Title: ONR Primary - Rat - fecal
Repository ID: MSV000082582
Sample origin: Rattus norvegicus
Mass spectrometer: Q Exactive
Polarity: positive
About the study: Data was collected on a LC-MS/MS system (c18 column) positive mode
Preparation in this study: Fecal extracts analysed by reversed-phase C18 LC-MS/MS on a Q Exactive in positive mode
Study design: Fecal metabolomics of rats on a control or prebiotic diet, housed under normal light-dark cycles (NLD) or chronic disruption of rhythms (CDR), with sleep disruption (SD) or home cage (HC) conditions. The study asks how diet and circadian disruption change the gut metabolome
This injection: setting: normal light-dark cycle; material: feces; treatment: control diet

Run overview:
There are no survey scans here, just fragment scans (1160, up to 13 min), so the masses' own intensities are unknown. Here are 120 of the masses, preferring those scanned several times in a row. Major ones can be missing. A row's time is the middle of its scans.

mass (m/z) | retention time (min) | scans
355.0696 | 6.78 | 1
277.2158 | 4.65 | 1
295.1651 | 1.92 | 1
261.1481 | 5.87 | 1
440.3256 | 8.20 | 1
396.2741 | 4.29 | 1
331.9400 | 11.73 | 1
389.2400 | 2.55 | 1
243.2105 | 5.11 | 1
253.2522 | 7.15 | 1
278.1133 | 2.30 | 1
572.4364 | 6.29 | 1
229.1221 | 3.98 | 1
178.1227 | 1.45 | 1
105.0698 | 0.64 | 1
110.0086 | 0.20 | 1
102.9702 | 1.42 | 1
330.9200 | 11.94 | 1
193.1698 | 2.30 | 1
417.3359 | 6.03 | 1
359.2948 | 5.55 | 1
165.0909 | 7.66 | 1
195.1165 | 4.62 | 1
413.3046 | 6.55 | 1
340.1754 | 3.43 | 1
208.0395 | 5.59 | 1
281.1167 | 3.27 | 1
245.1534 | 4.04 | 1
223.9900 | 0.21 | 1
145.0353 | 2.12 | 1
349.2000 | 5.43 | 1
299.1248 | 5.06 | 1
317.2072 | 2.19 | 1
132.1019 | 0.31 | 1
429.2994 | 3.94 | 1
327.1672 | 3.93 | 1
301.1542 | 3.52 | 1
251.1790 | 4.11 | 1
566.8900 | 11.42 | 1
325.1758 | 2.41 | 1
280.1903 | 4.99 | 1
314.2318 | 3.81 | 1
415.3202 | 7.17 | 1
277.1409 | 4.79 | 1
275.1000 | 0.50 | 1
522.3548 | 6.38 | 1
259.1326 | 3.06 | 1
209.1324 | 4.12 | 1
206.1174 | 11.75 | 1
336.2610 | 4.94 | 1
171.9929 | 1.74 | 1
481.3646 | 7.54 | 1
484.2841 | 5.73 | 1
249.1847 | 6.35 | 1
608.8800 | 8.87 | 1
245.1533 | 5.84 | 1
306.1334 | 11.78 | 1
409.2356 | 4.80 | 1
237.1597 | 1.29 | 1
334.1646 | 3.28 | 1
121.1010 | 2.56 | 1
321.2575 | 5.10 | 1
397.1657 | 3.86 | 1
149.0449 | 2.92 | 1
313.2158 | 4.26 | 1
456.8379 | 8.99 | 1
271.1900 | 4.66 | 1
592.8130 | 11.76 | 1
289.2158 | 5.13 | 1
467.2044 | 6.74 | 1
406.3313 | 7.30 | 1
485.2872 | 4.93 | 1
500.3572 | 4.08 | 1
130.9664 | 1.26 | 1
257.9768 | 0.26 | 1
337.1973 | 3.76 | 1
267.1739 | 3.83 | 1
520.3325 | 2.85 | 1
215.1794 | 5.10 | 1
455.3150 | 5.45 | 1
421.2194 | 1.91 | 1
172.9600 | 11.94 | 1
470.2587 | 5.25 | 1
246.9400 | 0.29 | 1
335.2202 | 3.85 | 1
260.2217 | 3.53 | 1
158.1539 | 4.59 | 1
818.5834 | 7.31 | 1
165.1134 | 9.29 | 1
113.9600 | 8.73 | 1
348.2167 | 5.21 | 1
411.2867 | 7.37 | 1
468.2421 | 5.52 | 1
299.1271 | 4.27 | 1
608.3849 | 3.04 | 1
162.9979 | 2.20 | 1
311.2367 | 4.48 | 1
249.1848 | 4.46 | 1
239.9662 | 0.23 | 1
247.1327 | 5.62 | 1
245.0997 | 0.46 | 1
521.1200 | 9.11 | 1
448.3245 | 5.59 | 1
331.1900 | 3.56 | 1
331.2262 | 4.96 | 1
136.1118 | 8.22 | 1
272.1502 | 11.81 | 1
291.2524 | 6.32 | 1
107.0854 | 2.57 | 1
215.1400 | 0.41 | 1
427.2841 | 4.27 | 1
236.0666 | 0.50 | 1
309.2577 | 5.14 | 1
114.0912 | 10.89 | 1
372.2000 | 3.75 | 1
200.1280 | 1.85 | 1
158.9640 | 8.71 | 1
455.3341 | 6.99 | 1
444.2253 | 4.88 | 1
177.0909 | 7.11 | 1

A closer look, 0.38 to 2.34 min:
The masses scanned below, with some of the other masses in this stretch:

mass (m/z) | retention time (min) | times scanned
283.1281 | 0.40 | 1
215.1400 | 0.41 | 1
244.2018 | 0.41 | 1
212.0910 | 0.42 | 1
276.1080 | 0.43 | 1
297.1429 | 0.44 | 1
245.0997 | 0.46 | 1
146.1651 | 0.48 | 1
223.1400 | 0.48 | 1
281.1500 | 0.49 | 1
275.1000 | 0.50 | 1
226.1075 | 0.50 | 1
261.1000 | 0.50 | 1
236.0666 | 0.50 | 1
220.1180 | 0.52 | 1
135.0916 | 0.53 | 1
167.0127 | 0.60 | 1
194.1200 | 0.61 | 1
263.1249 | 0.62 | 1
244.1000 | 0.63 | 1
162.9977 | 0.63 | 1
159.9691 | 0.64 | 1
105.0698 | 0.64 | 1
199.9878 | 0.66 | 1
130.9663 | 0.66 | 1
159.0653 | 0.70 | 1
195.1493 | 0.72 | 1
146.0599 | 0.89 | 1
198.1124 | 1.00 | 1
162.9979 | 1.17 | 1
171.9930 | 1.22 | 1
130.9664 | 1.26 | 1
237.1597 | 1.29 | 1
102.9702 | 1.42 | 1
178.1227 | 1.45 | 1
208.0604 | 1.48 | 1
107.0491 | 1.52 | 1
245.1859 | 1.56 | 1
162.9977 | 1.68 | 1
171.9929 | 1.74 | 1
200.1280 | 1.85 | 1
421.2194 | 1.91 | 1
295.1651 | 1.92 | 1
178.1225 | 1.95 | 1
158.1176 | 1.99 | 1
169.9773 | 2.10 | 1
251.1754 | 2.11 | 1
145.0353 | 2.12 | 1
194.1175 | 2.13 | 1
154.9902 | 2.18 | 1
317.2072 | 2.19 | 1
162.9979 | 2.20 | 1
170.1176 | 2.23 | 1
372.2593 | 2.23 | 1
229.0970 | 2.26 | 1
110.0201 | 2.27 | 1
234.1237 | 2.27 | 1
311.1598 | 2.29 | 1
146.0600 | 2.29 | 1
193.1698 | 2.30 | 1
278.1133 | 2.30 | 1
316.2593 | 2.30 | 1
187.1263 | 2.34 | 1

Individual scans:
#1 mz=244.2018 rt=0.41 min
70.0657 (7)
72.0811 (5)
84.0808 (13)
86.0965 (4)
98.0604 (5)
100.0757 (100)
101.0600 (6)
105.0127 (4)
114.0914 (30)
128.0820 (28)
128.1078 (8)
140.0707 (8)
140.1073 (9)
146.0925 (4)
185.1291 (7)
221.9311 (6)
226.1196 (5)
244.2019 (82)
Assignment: Ion C12H26N3O2+, likely [M+H]+ of C12H25N3O2; structure open. Estimated probability 0.88.
Structure candidates for C12H25N3O2 [M+H]+, most likely first: 0.11 CCC(=O)NCCCCNCCCNC(C)=O (in silico); 0.05 CCC(=O)NCCCNCCCCNC(C)=O (in silico); 0.84 none of these
Fragment ions: 244.2019 precursor; 185.1291 C9H17N2O2+; 146.0925 C5H12N3O2+; 140.1073 C8H14NO+; 128.1078 C7H14NO+; 128.0820 C5H10N3O+; 114.0914 C6H12NO+; 101.0600 C5H9O2+; 100.0757 C5H10NO+; 98.0604 C5H8NO+; 86.0965 C5H12N+; 84.0808 C5H10N+; 72.0811 C4H10N+; 70.0657 C4H8N+

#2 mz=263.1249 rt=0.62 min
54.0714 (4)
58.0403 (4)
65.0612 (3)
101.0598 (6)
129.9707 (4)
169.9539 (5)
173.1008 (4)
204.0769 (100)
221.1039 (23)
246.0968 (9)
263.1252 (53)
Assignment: Small ions: 101.0598 C5H9O2+. No confident formula. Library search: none.

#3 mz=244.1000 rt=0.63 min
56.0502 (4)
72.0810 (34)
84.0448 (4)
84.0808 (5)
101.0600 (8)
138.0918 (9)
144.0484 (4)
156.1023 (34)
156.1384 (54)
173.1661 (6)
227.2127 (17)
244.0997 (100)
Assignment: Best ion formula, uncertain: C11H18NO3S+. This ion alone may not settle the call. Estimated probability 0.66.
Fragment ions: 244.0997 precursor; 156.1384 C9H18NO+; 156.1023 C8H14NO2+; 144.0484 C6H10NOS+; 138.0918 C8H12NO+; 101.0600 C5H9O2+; 84.0808 C5H10N+; 84.0448 C4H6NO+; 72.0810 C4H10N+; 56.0502 C3H6N+

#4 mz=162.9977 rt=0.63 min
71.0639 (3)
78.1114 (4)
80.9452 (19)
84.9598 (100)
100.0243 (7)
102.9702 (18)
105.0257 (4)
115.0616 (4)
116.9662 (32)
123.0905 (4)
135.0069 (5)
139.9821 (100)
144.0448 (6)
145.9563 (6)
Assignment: Likely inorganic or metal-containing ion. A better scan would help confirm this. Estimated probability 0.78.

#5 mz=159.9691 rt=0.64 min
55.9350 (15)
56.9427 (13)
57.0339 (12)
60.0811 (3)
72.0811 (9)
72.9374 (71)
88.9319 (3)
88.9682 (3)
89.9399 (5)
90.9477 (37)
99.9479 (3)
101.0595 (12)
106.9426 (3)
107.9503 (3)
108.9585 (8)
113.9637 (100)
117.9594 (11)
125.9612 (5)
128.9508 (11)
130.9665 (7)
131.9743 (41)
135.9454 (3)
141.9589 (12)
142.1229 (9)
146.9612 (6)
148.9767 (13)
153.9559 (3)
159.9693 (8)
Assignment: Likely inorganic or metal-containing ion. Estimated probability 0.80.

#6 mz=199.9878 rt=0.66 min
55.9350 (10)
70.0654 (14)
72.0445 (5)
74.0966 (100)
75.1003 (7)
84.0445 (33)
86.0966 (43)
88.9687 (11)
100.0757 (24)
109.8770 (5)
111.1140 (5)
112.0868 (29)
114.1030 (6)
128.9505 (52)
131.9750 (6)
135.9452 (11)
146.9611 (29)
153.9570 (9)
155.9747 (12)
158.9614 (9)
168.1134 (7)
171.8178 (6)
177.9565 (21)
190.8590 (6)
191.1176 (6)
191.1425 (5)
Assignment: Likely inorganic or metal-containing ion. A better scan would help confirm this. Estimated probability 0.78.

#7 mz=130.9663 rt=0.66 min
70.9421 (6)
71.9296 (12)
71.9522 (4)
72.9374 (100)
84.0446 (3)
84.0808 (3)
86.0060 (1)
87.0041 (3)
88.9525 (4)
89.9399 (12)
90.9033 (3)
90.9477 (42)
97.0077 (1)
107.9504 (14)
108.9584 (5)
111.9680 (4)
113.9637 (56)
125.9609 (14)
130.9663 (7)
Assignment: Likely inorganic or metal-containing ion. Estimated probability 0.80.

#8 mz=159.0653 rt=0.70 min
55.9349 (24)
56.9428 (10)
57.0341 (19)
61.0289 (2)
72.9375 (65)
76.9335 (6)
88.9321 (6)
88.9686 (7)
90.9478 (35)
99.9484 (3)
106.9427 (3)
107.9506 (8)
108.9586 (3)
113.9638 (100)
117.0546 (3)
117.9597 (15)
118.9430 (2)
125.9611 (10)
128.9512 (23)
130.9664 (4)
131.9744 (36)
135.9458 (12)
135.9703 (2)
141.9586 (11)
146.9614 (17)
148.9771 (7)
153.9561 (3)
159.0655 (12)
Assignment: Best ion formula, uncertain: C7H11O4+. This spectrum alone may not be enough to confirm it. Much of the strong signal is not assigned to this ion.

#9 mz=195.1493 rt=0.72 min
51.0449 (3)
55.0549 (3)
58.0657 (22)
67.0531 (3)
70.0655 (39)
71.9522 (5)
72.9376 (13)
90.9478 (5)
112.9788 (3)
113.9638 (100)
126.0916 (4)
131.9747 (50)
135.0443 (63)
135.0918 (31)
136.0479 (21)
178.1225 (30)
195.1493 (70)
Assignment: Ion C11H19N2O+, likely [M+NH4]+ of C11H15NO; structure open.

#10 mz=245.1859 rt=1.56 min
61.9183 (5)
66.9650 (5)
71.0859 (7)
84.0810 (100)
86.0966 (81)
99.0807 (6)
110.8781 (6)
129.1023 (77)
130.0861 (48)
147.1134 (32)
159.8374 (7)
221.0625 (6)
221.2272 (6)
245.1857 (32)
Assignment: [M+H]+ of C12H24N2O3; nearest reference CCCCCC(=O)NC(CCCCN)C(=O)O, or a close isomer.
Fragment ions: 245.1857 precursor; 147.1134 C6H15N2O2+; 130.0861 C6H12NO2+; 129.1023 C6H13N2O+; 99.0807 C6H11O+; 84.0810 C5H10N+; 71.0859 C5H11+

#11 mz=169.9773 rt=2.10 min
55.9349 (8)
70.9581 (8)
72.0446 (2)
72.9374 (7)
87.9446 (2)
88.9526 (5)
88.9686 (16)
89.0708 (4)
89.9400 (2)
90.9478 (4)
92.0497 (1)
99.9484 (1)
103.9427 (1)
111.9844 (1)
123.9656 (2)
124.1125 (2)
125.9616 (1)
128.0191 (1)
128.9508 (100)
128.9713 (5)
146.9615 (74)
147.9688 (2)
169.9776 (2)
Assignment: Likely inorganic or metal-containing ion. Estimated probability 0.80.

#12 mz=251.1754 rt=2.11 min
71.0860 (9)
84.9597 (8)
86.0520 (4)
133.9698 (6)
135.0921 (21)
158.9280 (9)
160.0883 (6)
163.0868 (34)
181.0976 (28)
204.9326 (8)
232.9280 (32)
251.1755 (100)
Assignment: Ion C14H23N2O2+, likely [M+H]+ of C14H22N2O2; structure open. Estimated probability 0.88. Likely class: Benzene and substituted derivatives.
Fragment ions: 251.1755 precursor; 181.0976 C9H13N2O2+; 163.0868 C9H11N2O+; 160.0883 C11H12O+•; 135.0921 C8H11N2+; 71.0860 C5H11+

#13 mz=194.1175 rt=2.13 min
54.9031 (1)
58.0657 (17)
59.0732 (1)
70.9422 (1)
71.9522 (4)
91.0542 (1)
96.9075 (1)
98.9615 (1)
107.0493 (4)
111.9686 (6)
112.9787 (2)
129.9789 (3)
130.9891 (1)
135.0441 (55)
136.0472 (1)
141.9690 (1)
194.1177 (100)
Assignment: Tentatively (4-carboxyphenyl)methyl-trimethylazanium, C[N+](C)(C)Cc1ccc(C(=O)O)cc1 or a related isomer (C11H16NO2, [M]+). Estimated probability 0.52.
Structure candidates for C11H16NO2 [M]+, most likely first: 0.48 (4-carboxyphenyl)methyl-trimethylazanium, C[N+](C)(C)Cc1ccc(C(=O)O)cc1; 0.06 (3-carboxyphenyl)methyl-trimethylazanium, C[N+](C)(C)Cc1cccc(C(=O)O)c1; 0.46 none of these
Fragment ions: 194.1177 precursor; 135.0441 C8H7O2+; 107.0493 C7H7O+; 58.0657 C3H8N+

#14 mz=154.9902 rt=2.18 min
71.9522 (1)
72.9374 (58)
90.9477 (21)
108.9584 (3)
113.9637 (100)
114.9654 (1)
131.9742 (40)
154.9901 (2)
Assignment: Likely inorganic or metal-containing ion. Estimated probability 0.80.

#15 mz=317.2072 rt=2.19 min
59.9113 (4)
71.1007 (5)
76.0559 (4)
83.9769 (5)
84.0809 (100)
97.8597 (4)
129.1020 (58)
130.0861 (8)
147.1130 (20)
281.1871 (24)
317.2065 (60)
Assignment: Ion C15H29N2O5+, likely [M+H]+ of C15H28N2O5; structure open. Estimated probability 0.96.
Structure candidates for C15H28N2O5 [M+H]+, most likely first: 0.17 9-[[(1S)-5-amino-1-carboxypentyl]amino]-9-oxononanoic acid, NCCCCC(NC(=O)CCCCCCCC(=O)O)C(=O)O (in silico); 0.11 9-[[(5S)-5-amino-5-carboxypentyl]amino]-9-oxononanoic acid, NC(CCCCNC(=O)CCCCCCCC(=O)O)C(=O)O; 0.72 none of these
Fragment ions: 317.2065 precursor; 281.1871 C15H25N2O3+; 147.1130 C6H15N2O2+; 130.0861 C6H12NO2+; 129.1020 C6H13N2O+; 84.0809 C5H10N+

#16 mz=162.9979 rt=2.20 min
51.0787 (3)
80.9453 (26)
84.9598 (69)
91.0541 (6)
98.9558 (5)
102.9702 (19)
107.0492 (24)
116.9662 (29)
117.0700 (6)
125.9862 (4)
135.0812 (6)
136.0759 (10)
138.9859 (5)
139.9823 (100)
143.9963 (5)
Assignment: Likely inorganic or metal-containing ion. Estimated probability 0.80.

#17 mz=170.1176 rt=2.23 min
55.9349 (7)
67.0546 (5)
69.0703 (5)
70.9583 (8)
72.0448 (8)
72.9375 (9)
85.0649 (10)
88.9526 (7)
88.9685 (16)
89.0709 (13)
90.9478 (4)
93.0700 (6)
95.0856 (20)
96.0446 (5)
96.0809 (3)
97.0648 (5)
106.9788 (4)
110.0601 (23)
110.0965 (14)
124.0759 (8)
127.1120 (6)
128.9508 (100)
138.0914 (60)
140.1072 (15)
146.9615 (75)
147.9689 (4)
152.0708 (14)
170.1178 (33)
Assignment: Ion C9H16NO2+, likely [M+H]+ of C9H15NO2; structure open. Much of the strong signal is not assigned to this ion.

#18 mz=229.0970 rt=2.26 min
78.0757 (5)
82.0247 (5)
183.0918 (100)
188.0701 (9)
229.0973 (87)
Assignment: Ion C13H13N2O2+, likely [M+H]+ of C13H12N2O2; structure open. Estimated probability 0.89.
Structure candidates for C13H12N2O2 [M+H]+, most likely first: 0.10 CC1=NC(C(=O)O)Cc2c1[nH]c1ccccc21; 0.05 1,4,10,10a-tetrahydrophenazine-1-carboxylic acid, O=C(O)C1C=CCC2=Nc3ccccc3NC21; 0.85 none of these
Fragment ions: 229.0973 precursor; 188.0701 C11H10NO2+; 183.0918 C12H11N2+

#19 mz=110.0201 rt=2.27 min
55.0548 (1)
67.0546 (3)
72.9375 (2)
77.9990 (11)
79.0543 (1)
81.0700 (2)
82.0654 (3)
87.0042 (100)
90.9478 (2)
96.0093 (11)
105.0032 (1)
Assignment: Likely inorganic or metal-containing ion. A better scan would help confirm this. Estimated probability 0.90.

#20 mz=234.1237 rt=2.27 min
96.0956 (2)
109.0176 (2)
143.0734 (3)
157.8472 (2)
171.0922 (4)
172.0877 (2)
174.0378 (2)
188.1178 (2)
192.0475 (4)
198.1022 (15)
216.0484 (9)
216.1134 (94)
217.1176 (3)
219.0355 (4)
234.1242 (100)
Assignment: Best ion formula, uncertain: C12H16N3O2+. Estimated probability 0.62.
Fragment ions: 234.1242 precursor; 216.1134 C12H14N3O+; 198.1022 C12H12N3+; 171.0922 C11H11N2+

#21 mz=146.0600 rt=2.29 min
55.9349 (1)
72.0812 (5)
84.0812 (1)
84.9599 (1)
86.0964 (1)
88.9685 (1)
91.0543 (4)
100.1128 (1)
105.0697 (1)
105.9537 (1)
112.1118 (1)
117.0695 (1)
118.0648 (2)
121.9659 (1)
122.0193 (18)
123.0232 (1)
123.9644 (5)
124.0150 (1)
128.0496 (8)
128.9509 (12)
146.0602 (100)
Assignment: The ion is C9H8NO+.

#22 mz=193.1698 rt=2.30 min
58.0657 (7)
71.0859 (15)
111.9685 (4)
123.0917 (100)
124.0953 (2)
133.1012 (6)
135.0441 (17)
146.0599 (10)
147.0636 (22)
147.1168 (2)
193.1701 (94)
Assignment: Best ion formula, uncertain: C12H21N2+. Estimated probability 0.88.
Fragment ions: 193.1701 precursor; 133.1012 C10H13+; 123.0917 C7H11N2+; 71.0859 C5H11+; 58.0657 C3H8N+

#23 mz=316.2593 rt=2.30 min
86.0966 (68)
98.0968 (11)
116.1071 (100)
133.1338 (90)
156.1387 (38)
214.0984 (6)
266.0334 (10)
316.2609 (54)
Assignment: Ion C16H34N3O3+, likely [M+H]+ of C16H33N3O3; structure open. Estimated probability 0.78. Likely class: Carboxylic acids and derivatives. A better scan would help confirm this.
Fragment ions: 316.2609 precursor; 156.1387 C9H18NO+; 133.1338 C6H17N2O+; 116.1071 C6H14NO+; 98.0968 C6H12N+; 86.0966 C5H12N+

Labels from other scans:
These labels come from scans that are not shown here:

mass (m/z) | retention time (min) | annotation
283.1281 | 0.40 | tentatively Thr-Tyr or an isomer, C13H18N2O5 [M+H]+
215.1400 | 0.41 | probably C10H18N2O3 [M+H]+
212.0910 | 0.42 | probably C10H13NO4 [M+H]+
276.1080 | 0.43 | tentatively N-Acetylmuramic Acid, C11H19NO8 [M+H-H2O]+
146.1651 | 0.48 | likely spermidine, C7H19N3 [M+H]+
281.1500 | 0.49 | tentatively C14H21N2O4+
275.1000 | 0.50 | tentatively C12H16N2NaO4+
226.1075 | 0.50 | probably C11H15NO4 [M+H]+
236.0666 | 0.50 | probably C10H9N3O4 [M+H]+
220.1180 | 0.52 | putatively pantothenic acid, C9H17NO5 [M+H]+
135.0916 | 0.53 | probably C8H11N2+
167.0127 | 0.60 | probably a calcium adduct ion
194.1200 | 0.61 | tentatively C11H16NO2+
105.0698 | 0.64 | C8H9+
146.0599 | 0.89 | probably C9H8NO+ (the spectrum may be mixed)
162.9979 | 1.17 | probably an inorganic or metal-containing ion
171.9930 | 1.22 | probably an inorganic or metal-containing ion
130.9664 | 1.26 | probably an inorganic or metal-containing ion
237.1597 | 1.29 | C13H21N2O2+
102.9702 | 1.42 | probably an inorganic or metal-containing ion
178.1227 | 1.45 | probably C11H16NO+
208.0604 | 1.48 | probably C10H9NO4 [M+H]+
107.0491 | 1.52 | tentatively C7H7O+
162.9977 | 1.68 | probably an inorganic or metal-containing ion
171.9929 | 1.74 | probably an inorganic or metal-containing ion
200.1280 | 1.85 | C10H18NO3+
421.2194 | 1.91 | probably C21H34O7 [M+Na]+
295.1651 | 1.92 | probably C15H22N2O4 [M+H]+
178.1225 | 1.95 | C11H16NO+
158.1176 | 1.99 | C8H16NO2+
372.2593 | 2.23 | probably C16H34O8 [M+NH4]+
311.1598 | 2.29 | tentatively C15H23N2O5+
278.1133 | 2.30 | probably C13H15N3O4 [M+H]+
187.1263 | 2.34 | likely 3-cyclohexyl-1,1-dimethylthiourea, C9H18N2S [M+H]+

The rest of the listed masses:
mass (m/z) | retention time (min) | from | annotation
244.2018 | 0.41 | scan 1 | probably C12H25N3O2 [M+H]+
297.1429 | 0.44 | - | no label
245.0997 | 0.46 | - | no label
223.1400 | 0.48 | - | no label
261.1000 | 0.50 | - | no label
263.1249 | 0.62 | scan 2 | no label
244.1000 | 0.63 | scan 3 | tentatively C11H18NO3S+
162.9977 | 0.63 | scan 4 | probably an inorganic or metal-containing ion
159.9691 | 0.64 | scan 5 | probably an inorganic or metal-containing ion
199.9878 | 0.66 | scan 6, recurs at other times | probably an inorganic or metal-containing ion (perhaps background, or a peak's tail)
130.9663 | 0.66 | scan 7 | probably an inorganic or metal-containing ion
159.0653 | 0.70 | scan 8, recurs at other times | tentatively C7H11O4+ (the spectrum may be mixed) (perhaps background, or a peak's tail)
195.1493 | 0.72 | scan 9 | probably C11H15NO [M+NH4]+
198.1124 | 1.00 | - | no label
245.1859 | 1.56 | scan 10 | tentatively CCCCCC(=O)NC(CCCCN)C(=O)O or an isomer, C12H24N2O3 [M+H]+
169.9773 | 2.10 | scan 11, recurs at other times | probably an inorganic or metal-containing ion (perhaps background, or a peak's tail)
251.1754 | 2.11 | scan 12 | probably C14H22N2O2 [M+H]+
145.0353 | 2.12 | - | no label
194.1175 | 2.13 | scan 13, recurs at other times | tentatively (4-carboxyphenyl)methyl-trimethylazanium or an isomer, C11H16NO2 [M]+, usually a lab contaminant (perhaps background, or a peak's tail)
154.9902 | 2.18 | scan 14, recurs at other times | probably an inorganic or metal-containing ion (perhaps background, or a peak's tail)
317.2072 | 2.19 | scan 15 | probably C15H28N2O5 [M+H]+
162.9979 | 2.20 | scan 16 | probably an inorganic or metal-containing ion
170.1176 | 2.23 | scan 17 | probably C9H15NO2 [M+H]+ (the spectrum may be mixed)
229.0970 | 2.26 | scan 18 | probably C13H12N2O2 [M+H]+
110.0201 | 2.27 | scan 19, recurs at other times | probably an inorganic or metal-containing ion (perhaps background, or a peak's tail)
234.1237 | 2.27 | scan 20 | tentatively C12H16N3O2+
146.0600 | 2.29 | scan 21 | probably C9H8NO+
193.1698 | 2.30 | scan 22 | tentatively C12H21N2+
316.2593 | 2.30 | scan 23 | probably C16H33N3O3 [M+H]+